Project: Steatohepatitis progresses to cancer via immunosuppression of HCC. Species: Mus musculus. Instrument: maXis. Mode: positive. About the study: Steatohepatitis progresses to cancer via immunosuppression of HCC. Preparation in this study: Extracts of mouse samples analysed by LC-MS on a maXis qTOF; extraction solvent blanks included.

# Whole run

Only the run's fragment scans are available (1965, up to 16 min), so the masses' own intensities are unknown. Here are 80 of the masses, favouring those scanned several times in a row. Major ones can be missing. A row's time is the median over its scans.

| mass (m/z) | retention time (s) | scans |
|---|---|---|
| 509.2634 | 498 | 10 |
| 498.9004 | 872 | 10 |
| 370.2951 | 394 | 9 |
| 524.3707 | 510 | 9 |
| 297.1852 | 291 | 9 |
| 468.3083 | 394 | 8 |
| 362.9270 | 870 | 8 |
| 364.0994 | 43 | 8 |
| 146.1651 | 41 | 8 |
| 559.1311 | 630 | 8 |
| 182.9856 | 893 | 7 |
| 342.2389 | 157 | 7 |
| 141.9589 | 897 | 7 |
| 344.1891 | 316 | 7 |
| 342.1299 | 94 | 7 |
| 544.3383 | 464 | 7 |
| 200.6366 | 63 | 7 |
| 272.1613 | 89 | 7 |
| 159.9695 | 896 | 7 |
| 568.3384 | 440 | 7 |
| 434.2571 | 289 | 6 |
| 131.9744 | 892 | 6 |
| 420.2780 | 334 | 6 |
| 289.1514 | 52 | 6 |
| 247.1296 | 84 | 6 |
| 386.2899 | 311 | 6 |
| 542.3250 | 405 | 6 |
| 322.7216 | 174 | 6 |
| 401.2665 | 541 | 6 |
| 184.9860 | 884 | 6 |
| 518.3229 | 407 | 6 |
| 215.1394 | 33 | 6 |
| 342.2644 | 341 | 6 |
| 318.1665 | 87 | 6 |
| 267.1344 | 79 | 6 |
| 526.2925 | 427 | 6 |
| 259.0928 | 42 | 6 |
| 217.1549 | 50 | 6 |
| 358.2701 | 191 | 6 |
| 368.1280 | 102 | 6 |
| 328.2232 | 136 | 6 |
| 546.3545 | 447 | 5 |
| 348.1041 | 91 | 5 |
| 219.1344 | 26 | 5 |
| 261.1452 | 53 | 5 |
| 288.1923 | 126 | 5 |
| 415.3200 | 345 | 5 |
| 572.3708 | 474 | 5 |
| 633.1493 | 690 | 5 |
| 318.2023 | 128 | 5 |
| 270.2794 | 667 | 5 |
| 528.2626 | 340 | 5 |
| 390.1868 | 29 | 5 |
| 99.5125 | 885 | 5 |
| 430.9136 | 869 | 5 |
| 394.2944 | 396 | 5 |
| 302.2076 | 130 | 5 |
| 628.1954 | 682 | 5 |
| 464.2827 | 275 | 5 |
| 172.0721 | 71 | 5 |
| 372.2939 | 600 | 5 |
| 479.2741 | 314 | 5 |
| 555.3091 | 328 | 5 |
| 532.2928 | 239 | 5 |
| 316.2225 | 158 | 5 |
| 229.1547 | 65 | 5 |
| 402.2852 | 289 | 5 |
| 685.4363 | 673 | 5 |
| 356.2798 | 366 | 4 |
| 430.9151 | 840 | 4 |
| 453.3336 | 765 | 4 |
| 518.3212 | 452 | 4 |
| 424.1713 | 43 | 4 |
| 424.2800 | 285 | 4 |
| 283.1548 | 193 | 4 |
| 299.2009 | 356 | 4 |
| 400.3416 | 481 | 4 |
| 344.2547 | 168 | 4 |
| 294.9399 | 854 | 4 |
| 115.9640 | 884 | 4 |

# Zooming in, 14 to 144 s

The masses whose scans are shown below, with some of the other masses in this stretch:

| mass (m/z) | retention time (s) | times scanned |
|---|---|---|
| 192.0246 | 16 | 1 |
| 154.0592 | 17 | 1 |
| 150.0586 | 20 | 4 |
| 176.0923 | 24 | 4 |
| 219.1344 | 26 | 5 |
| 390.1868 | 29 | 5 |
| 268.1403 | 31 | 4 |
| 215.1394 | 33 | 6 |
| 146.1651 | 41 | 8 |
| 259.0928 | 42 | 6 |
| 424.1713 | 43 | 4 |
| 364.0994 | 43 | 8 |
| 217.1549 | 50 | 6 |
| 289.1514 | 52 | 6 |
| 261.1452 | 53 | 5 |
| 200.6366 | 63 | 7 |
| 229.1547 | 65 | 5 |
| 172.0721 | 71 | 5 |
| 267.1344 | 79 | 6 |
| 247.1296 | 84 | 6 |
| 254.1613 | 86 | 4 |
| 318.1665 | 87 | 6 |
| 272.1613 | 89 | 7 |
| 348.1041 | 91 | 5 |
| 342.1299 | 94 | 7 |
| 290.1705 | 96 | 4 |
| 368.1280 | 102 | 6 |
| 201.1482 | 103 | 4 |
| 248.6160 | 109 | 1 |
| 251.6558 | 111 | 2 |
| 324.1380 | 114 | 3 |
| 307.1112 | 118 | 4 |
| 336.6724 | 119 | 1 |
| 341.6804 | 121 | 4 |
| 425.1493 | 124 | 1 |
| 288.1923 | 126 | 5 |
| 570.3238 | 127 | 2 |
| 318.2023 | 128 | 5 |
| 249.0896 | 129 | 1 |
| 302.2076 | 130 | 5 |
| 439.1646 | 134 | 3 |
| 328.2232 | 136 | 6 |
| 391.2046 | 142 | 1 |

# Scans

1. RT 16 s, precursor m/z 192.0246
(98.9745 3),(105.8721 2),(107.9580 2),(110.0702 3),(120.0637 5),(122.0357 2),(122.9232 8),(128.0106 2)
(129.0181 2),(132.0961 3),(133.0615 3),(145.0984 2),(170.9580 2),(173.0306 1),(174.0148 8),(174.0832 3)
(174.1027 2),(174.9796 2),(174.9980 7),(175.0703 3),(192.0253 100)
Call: Losses from the precursor: NH3 to 174.9980, H2O to 174.0148.

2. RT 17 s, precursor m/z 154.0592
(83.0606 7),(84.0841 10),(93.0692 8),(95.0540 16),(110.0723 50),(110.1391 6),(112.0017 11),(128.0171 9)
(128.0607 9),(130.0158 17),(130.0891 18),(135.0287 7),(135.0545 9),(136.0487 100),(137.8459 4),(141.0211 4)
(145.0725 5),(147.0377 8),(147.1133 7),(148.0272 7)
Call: Losses from the precursor: H2O to 136.0487. Small ions: 83.0606 C4H7N2+.

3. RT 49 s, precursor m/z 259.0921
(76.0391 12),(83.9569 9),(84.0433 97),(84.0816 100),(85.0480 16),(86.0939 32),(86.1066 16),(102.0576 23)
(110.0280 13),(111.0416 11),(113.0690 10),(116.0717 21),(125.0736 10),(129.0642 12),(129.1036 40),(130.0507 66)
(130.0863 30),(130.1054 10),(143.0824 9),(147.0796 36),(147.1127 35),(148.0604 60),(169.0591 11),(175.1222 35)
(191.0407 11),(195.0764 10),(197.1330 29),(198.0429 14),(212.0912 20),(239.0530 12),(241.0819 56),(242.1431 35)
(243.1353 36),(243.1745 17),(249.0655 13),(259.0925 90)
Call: Best ion formula, uncertain: C10H15N2O6+. Likely class: Carboxylic acids and derivatives.
Peaks: m/z 76.0391 C2H6NO2+; m/z 84.0433 C4H6NO+; m/z 84.0816 C5H10N+; m/z 116.0717 C5H10NO2+; m/z 129.0642 C5H9N2O2+; m/z 129.1036 C6H13N2O+; m/z 130.0507 C5H8NO3+; m/z 130.0863 C6H12NO2+; m/z 143.0824 C6H11N2O2+; m/z 148.0604 C5H10NO4+; m/z 169.0591 C7H9N2O3+ (loss of C3H6O3); m/z 195.0764 C9H11N2O3+ (loss of CH2O2 + H2O); m/z 241.0819 C10H13N2O5+ (loss of H2O); m/z 259.0925 precursor

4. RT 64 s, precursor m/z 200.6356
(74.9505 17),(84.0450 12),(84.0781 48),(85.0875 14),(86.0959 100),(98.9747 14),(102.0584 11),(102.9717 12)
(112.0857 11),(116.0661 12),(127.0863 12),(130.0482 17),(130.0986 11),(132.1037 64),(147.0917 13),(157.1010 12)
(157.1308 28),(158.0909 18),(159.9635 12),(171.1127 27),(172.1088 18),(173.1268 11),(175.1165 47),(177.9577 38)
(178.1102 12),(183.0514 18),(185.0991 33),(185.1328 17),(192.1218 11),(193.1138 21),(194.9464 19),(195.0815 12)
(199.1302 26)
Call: Not annotated.

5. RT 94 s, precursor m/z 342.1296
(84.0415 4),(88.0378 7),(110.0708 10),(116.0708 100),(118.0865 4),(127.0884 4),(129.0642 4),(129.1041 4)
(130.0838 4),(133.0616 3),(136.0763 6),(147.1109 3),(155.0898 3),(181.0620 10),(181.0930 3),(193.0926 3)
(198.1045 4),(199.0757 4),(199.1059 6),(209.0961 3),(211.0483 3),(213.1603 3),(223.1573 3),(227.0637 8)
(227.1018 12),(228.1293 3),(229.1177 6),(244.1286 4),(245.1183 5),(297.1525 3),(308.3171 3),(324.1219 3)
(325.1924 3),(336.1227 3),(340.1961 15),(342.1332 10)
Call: Best ion formula, uncertain: C14H20N3O7+.
Peaks: m/z 88.0378 C3H6NO2+; m/z 110.0708 C5H8N3+; m/z 116.0708 C5H10NO2+; m/z 129.0642 C5H9N2O2+; m/z 136.0763 C8H10NO+; m/z 181.0620 C8H9N2O3+; m/z 199.0757 C13H11O2+; m/z 199.1059 C9H15N2O3+; m/z 227.0637 C9H11N2O5+; m/z 227.1018 C10H15N2O4+; m/z 229.1177 C10H17N2O4+; m/z 342.1332 precursor
Possible structures (probability): Glu-Asp-Pro, NC(CCC(=O)O)C(=O)NC(CC(=O)O)C(=O)N1CCCC1C(=O)O as [M+H-H2O]+, p=9%; O=C(O)CC(NC(=O)C1CCC(=O)N1)C(=O)N1CCCC1C(=O)O as [M+H]+ (in silico), p=3%; not listed, p=88%

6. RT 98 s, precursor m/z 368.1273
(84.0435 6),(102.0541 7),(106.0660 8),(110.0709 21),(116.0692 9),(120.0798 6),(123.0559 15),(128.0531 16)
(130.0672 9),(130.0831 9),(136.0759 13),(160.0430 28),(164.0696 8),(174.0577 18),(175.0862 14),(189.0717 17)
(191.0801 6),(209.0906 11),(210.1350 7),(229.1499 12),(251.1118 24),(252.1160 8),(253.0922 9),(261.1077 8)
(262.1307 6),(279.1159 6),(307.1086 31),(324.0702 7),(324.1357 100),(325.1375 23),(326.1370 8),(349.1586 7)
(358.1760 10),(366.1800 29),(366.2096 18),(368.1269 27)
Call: [M+H]+ of C16H21N3O5S; a weak lead is CC1(C)SC(C(NC(=O)C(N)c2ccccc2)C(=O)O)NC1C(=O)O or something close to it. Likely class: Carboxylic acids and derivatives.
Peaks: m/z 84.0435 C4H6NO+; m/z 102.0541 C4H8NO2+; m/z 106.0660 C7H8N+; m/z 110.0709 C5H8N3+; m/z 116.0692 C5H10NO2+; m/z 120.0798 C8H10N+; m/z 123.0559 C6H7N2O+; m/z 128.0531 C6H10NS+; m/z 130.0672 C6H12NS+; m/z 136.0759 C8H10NO+; m/z 160.0430 C6H10NO2S+; m/z 164.0696 C9H10NO2+; m/z 174.0577 C7H12NO2S+; m/z 175.0862 C10H11N2O+; m/z 191.0801 C10H11N2O2+; m/z 209.0906 C10H13N2O3+; m/z 251.1118 C14H19O2S+; m/z 261.1077 C14H17N2OS+; m/z 279.1159 C14H19N2O2S+ (loss of C2H3NO3); m/z 307.1086 C15H19N2O3S+ (loss of CH3NO2); m/z 324.1357 C15H22N3O3S+ (loss of CO2); m/z 368.1269 precursor
Possible structures for C16H21N3O5S [M+H]+ (probability): CC1(C)SC(C(NC(=O)C(N)c2ccccc2)C(=O)O)NC1C(=O)O, p=37%; CC(C)(S)C(NC=C(NC(=O)C(N)c1ccccc1)C(=O)O)C(=O)O, p=9%; CC1(C)SC(C(NC(=O)C(N)c2ccccc2)C2OO2)NC1C(=O)O, p=4%; not listed, p=50%

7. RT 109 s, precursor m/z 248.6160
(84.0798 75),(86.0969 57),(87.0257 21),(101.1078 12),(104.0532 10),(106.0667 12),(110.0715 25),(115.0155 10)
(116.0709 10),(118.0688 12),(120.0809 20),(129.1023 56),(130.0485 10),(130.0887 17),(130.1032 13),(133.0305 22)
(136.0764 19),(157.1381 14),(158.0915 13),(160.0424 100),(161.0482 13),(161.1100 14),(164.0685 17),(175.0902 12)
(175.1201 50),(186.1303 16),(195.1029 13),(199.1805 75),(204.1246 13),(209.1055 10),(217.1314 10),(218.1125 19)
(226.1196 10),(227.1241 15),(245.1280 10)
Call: Not annotated.

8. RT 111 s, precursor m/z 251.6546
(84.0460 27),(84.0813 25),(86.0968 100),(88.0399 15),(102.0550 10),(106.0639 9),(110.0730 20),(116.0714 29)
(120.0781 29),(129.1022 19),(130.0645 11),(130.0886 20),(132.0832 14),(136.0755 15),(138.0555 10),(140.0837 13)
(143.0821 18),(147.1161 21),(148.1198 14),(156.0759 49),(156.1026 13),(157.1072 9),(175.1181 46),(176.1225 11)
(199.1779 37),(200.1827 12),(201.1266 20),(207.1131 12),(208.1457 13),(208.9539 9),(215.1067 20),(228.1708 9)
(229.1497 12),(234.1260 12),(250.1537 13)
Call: No confident match or formula.

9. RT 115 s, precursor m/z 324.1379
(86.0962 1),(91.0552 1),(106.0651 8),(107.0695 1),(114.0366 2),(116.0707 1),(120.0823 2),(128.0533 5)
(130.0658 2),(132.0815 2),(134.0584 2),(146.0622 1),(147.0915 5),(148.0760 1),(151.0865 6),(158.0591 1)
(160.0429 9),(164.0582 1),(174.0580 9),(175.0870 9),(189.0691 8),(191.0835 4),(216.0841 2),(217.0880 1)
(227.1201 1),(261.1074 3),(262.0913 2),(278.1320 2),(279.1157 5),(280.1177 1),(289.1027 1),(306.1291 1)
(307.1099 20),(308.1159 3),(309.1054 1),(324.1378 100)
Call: [M+H]+ of C15H21N3O3S, probably CC1(C)SC(CNC(=O)C(N)c2ccccc2)NC1C(=O)O. Likely class: Carboxylic acids and derivatives.
Peaks: m/z 86.0962 C5H12N+; m/z 91.0552 C7H7+ benzyl/tropylium; m/z 106.0651 C7H8N+ from *C(N)c1ccccc1; m/z 114.0366 C5H8NS+; m/z 116.0707 C5H10NO2+; m/z 120.0823 C8H10N+; m/z 128.0533 C6H10NS+; m/z 130.0658 C9H8N+; m/z 132.0815 C9H10N+; m/z 134.0584 C8H8NO+ from *C(=O)C(N)c1ccccc1; m/z 146.0622 C6H12NOS+; m/z 147.0915 C9H11N2+; m/z 148.0760 C9H10NO+; m/z 151.0865 C8H11N2O+ from *NC(=O)C(N)c1ccccc1; m/z 158.0591 C10H8NO+; m/z 160.0429 C6H10NO2S+ from *C1NC(C(=O)O)C(C)(C)S1; m/z 174.0580 C7H12NO2S+ from *CC1NC(C(=O)O)C(C)(C)S1; m/z 175.0870 C10H11N2O+; m/z 189.0691 C7H13N2O2S+ from *NCC1NC(C(=O)O)C(C)(C)S1; m/z 191.0835 C7H15N2O2S+ from *NCC1NC(C(=O)O)C(C)(C)S1; m/z 216.0841 C13H14NS+; m/z 261.1074 C14H17N2OS+ (loss of CH5NO2); m/z 262.0913 C14H16NO2S+ (loss of CH6N2O); m/z 278.1320 C14H20N3OS+ (loss of CH2O2); m/z 279.1157 C14H19N2O2S+ (loss of CH3NO); m/z 289.1027 C15H17N2O2S+ (loss of H2O + NH3); m/z 306.1291 C15H20N3O2S+ (loss of H2O); m/z 307.1099 C15H19N2O3S+ (loss of NH3); m/z 324.1378 precursor
Possible structures for C15H21N3O3S [M+H]+ (probability): CC1(C)SC(CNC(=O)C(N)c2ccccc2)NC1C(=O)O, p=70%; not listed, p=30%

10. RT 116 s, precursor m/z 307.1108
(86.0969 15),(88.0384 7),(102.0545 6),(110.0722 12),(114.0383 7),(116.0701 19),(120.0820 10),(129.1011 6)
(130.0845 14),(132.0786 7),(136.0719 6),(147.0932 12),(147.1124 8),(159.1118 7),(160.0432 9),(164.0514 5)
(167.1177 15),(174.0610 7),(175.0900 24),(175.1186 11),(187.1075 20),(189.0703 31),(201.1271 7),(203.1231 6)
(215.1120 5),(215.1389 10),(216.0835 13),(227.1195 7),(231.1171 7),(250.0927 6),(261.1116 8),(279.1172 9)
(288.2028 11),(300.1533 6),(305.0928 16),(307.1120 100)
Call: Comes out with scan 9, and the two masses fit one molecule, C15H21N3O3S, as [M+H]+ there and [M+H-NH3]+ here. The ion is then C15H19N2O3S+.
Peaks: m/z 86.0969 C5H12N+; m/z 88.0384 C3H6NO2+; m/z 102.0545 C4H8NO2+; m/z 114.0383 C5H8NS+; m/z 116.0701 C5H10NO2+; m/z 120.0820 C8H10N+; m/z 129.1011 C6H13N2O+; m/z 130.0845 C6H12NO2+; m/z 159.1118 C7H15N2O2+; m/z 160.0432 C6H10NO2S+; m/z 164.0514 C9H10NS+; m/z 167.1177 C9H15N2O+; m/z 175.0900 C7H15N2OS+; m/z 187.1075 C8H15N2O3+; m/z 189.0703 C7H13N2O2S+; m/z 201.1271 C14H17O+; m/z 216.0835 C13H14NS+ (loss of C2H5NO3); m/z 279.1172 C14H19N2O2S+ (loss of CO); m/z 307.1120 precursor

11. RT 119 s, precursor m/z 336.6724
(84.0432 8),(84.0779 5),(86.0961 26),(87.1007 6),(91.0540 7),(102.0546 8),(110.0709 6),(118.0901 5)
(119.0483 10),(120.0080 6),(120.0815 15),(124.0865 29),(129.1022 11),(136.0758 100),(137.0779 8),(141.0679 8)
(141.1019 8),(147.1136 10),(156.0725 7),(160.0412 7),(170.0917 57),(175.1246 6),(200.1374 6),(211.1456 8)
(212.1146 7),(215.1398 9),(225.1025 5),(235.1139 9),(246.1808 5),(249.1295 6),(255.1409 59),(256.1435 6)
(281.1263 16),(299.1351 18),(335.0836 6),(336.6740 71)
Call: Small ions: 102.0546 C4H8NO2+, 86.0961 C5H12N+. Commonly read as 86.0961 (leucine or isoleucine immonium), though other structures fit.

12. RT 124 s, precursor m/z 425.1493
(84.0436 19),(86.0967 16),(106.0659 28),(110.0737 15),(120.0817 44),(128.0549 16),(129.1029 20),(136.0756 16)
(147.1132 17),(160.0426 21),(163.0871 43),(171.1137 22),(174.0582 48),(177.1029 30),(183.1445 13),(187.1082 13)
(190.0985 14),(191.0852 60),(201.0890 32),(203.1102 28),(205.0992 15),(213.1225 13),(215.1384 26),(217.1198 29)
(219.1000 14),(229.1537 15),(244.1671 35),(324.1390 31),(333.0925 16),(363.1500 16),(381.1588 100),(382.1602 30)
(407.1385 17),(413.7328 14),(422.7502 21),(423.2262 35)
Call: Ion C18H25N4O6S+, likely [M+H]+ of C18H24N4O6S; structure open. A better scan would help confirm this.
Peaks: m/z 84.0436 C4H6NO+; m/z 86.0967 C5H12N+; m/z 106.0659 C7H8N+; m/z 120.0817 C8H10N+; m/z 129.1029 C6H13N2O+; m/z 136.0756 C8H10NO+; m/z 147.1132 C6H15N2O2+; m/z 160.0426 C6H10NO2S+; m/z 163.0871 C9H11N2O+; m/z 171.1137 C8H15N2O2+; m/z 174.0582 C7H12NO2S+; m/z 177.1029 C10H13N2O+; m/z 187.1082 C8H15N2O3+; m/z 203.1102 C10H19O2S+; m/z 213.1225 C10H17N2O3+; m/z 215.1384 C10H19N2O3+; m/z 229.1537 C11H21N2O3+; m/z 324.1390 C15H22N3O3S+; m/z 333.0925 C16H17N2O4S+ (loss of C2H8N2O2); m/z 363.1500 C17H23N4O3S+ (loss of CH2O3); m/z 381.1588 C17H25N4O4S+ (loss of CO2); m/z 407.1385 C18H23N4O5S+ (loss of H2O)

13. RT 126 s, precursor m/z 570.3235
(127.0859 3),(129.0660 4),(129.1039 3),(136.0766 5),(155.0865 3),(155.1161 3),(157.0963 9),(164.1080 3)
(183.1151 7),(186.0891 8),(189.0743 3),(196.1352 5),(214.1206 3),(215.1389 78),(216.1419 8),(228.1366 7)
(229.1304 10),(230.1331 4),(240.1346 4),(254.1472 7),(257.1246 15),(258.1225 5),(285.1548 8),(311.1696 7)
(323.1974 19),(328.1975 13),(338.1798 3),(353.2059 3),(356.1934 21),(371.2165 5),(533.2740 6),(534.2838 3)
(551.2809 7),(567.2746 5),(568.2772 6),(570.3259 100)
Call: Best ion formula, uncertain: C25H44N7O8+.
Peaks: m/z 129.0660 C5H9N2O2+; m/z 136.0766 C8H10NO+; m/z 157.0963 C7H13N2O2+; m/z 164.1080 C10H14NO+; m/z 183.1151 C14H15+; m/z 215.1389 C10H19N2O3+; m/z 229.1304 C9H17N4O3+; m/z 240.1346 C11H18N3O3+; m/z 258.1225 C14H16N3O2+; m/z 356.1934 C15H26N5O5+; m/z 570.3259 precursor

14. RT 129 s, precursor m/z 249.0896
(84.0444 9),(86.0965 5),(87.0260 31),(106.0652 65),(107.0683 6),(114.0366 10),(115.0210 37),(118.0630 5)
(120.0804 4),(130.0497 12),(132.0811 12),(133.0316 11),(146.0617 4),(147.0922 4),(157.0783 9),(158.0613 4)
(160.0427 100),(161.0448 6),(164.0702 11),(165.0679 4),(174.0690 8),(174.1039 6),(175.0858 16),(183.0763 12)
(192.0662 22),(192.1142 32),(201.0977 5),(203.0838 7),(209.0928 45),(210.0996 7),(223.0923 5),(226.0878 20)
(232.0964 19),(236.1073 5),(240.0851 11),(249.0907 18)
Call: Small ions: 132.0811 C9H10N+, 106.0652 C7H8N+, 86.0965 C5H12N+.

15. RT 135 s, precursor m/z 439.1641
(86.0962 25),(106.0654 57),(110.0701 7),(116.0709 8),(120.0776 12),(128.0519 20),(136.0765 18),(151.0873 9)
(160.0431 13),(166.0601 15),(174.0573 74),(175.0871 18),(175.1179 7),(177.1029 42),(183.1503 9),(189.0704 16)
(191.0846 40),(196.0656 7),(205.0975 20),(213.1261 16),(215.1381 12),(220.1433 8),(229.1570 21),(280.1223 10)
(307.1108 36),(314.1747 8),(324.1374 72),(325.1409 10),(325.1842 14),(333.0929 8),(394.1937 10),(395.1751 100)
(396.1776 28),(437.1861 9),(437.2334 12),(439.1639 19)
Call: Ion C19H27N4O6S+, likely [M+H]+ of C19H26N4O6S; structure open.
Peaks: m/z 86.0962 C5H12N+; m/z 106.0654 C7H8N+; m/z 110.0701 C5H8N3+; m/z 116.0709 C5H10NO2+; m/z 120.0776 C3H10N3O2+; m/z 128.0519 C6H10NS+; m/z 136.0765 C8H10NO+; m/z 151.0873 C8H11N2O+; m/z 160.0431 C6H10NO2S+; m/z 166.0601 C7H8N3O2+; m/z 174.0573 C7H12NO2S+; m/z 175.0871 C10H11N2O+; m/z 175.1179 C6H15N4O2+; m/z 177.1029 C10H13N2O+; m/z 183.1503 C10H19N2O+; m/z 205.0975 C11H13N2O2+; m/z 213.1261 C15H17O+; m/z 215.1381 C10H19N2O3+; m/z 220.1433 C12H18N3O+; m/z 280.1223 C11H22NO5S+; m/z 307.1108 C15H19N2O3S+; m/z 325.1842 C15H25N4O4+; m/z 333.0929 C16H17N2O4S+; m/z 395.1751 C18H27N4O4S+ (loss of CO2); m/z 439.1639 precursor

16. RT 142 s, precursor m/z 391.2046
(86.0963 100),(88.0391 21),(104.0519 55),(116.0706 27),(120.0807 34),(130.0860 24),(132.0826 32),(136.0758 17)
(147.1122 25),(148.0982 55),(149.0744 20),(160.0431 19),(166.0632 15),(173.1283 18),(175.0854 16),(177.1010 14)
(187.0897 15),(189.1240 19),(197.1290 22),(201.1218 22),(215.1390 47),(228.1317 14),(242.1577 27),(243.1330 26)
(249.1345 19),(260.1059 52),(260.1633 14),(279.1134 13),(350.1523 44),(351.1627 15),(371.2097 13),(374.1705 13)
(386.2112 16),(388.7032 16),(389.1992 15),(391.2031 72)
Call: Small ions: 116.0706 C5H10NO2+, 88.0391 C3H6NO2+, 86.0963 C5H12N+. Commonly read as 86.0963 (leucine or isoleucine immonium), though other structures fit.

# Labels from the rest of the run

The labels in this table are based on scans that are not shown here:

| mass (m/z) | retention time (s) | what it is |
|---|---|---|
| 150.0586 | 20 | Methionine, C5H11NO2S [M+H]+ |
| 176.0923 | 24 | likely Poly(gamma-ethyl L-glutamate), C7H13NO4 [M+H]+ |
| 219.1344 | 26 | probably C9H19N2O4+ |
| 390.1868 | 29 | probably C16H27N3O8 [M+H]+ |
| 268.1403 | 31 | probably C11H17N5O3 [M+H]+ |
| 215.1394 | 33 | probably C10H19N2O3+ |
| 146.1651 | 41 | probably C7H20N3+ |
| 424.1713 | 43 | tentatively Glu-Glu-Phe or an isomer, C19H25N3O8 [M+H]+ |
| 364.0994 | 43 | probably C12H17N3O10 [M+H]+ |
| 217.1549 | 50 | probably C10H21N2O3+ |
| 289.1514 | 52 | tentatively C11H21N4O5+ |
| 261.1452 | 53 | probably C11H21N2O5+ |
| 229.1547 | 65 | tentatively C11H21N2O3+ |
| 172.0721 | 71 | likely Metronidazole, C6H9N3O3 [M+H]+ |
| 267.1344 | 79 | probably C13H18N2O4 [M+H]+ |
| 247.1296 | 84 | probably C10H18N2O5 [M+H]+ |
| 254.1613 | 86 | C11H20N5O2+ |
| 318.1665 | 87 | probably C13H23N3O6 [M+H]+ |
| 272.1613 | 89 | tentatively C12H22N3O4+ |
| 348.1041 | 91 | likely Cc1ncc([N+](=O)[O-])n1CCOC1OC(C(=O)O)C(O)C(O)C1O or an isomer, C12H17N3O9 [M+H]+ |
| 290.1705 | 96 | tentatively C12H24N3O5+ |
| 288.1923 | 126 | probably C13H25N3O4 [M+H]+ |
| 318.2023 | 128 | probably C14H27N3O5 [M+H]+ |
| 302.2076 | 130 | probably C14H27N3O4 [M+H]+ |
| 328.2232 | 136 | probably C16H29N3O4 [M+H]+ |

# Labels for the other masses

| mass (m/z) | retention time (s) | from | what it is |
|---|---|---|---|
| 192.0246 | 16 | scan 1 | unlabelled |
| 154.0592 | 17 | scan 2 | unlabelled |
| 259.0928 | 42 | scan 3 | tentatively C10H15N2O6+ |
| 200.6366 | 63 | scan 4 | unlabelled |
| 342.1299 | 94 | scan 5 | tentatively C14H20N3O7+ |
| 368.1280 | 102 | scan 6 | tentatively CC1(C)SC(C(NC(=O)C(N)c2ccccc2)C(=O)O)NC1C(=O)O or an isomer, C16H21N3O5S [M+H]+ |
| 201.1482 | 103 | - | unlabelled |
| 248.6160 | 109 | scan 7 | unlabelled |
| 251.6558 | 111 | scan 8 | unlabelled |
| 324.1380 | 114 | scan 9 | likely CC1(C)SC(CNC(=O)C(N)c2ccccc2)NC1C(=O)O, C15H21N3O3S [M+H]+ |
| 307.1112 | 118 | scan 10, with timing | probably [M+H-NH3]+ of the molecule that gives 324.1380 (likely CC1(C)SC(CNC(=O)C(N)c2ccccc2)NC1C(=O)O) |
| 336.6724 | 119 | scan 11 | unlabelled |
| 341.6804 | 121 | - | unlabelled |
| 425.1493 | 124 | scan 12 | probably C18H24N4O6S [M+H]+ |
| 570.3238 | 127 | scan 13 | tentatively C25H44N7O8+ |
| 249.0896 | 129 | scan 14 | unlabelled |
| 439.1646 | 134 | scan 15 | probably C19H26N4O6S [M+H]+ |
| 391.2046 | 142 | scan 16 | unlabelled |

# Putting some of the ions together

- At 114 s, 2 masses probably come from one molecule, likely CC1(C)SC(CNC(=O)C(N)c2ccccc2)NC1C(=O)O (C15H21N3O3S): 324.1380 [M+H]+ and 307.1112 [M+H-NH3]+.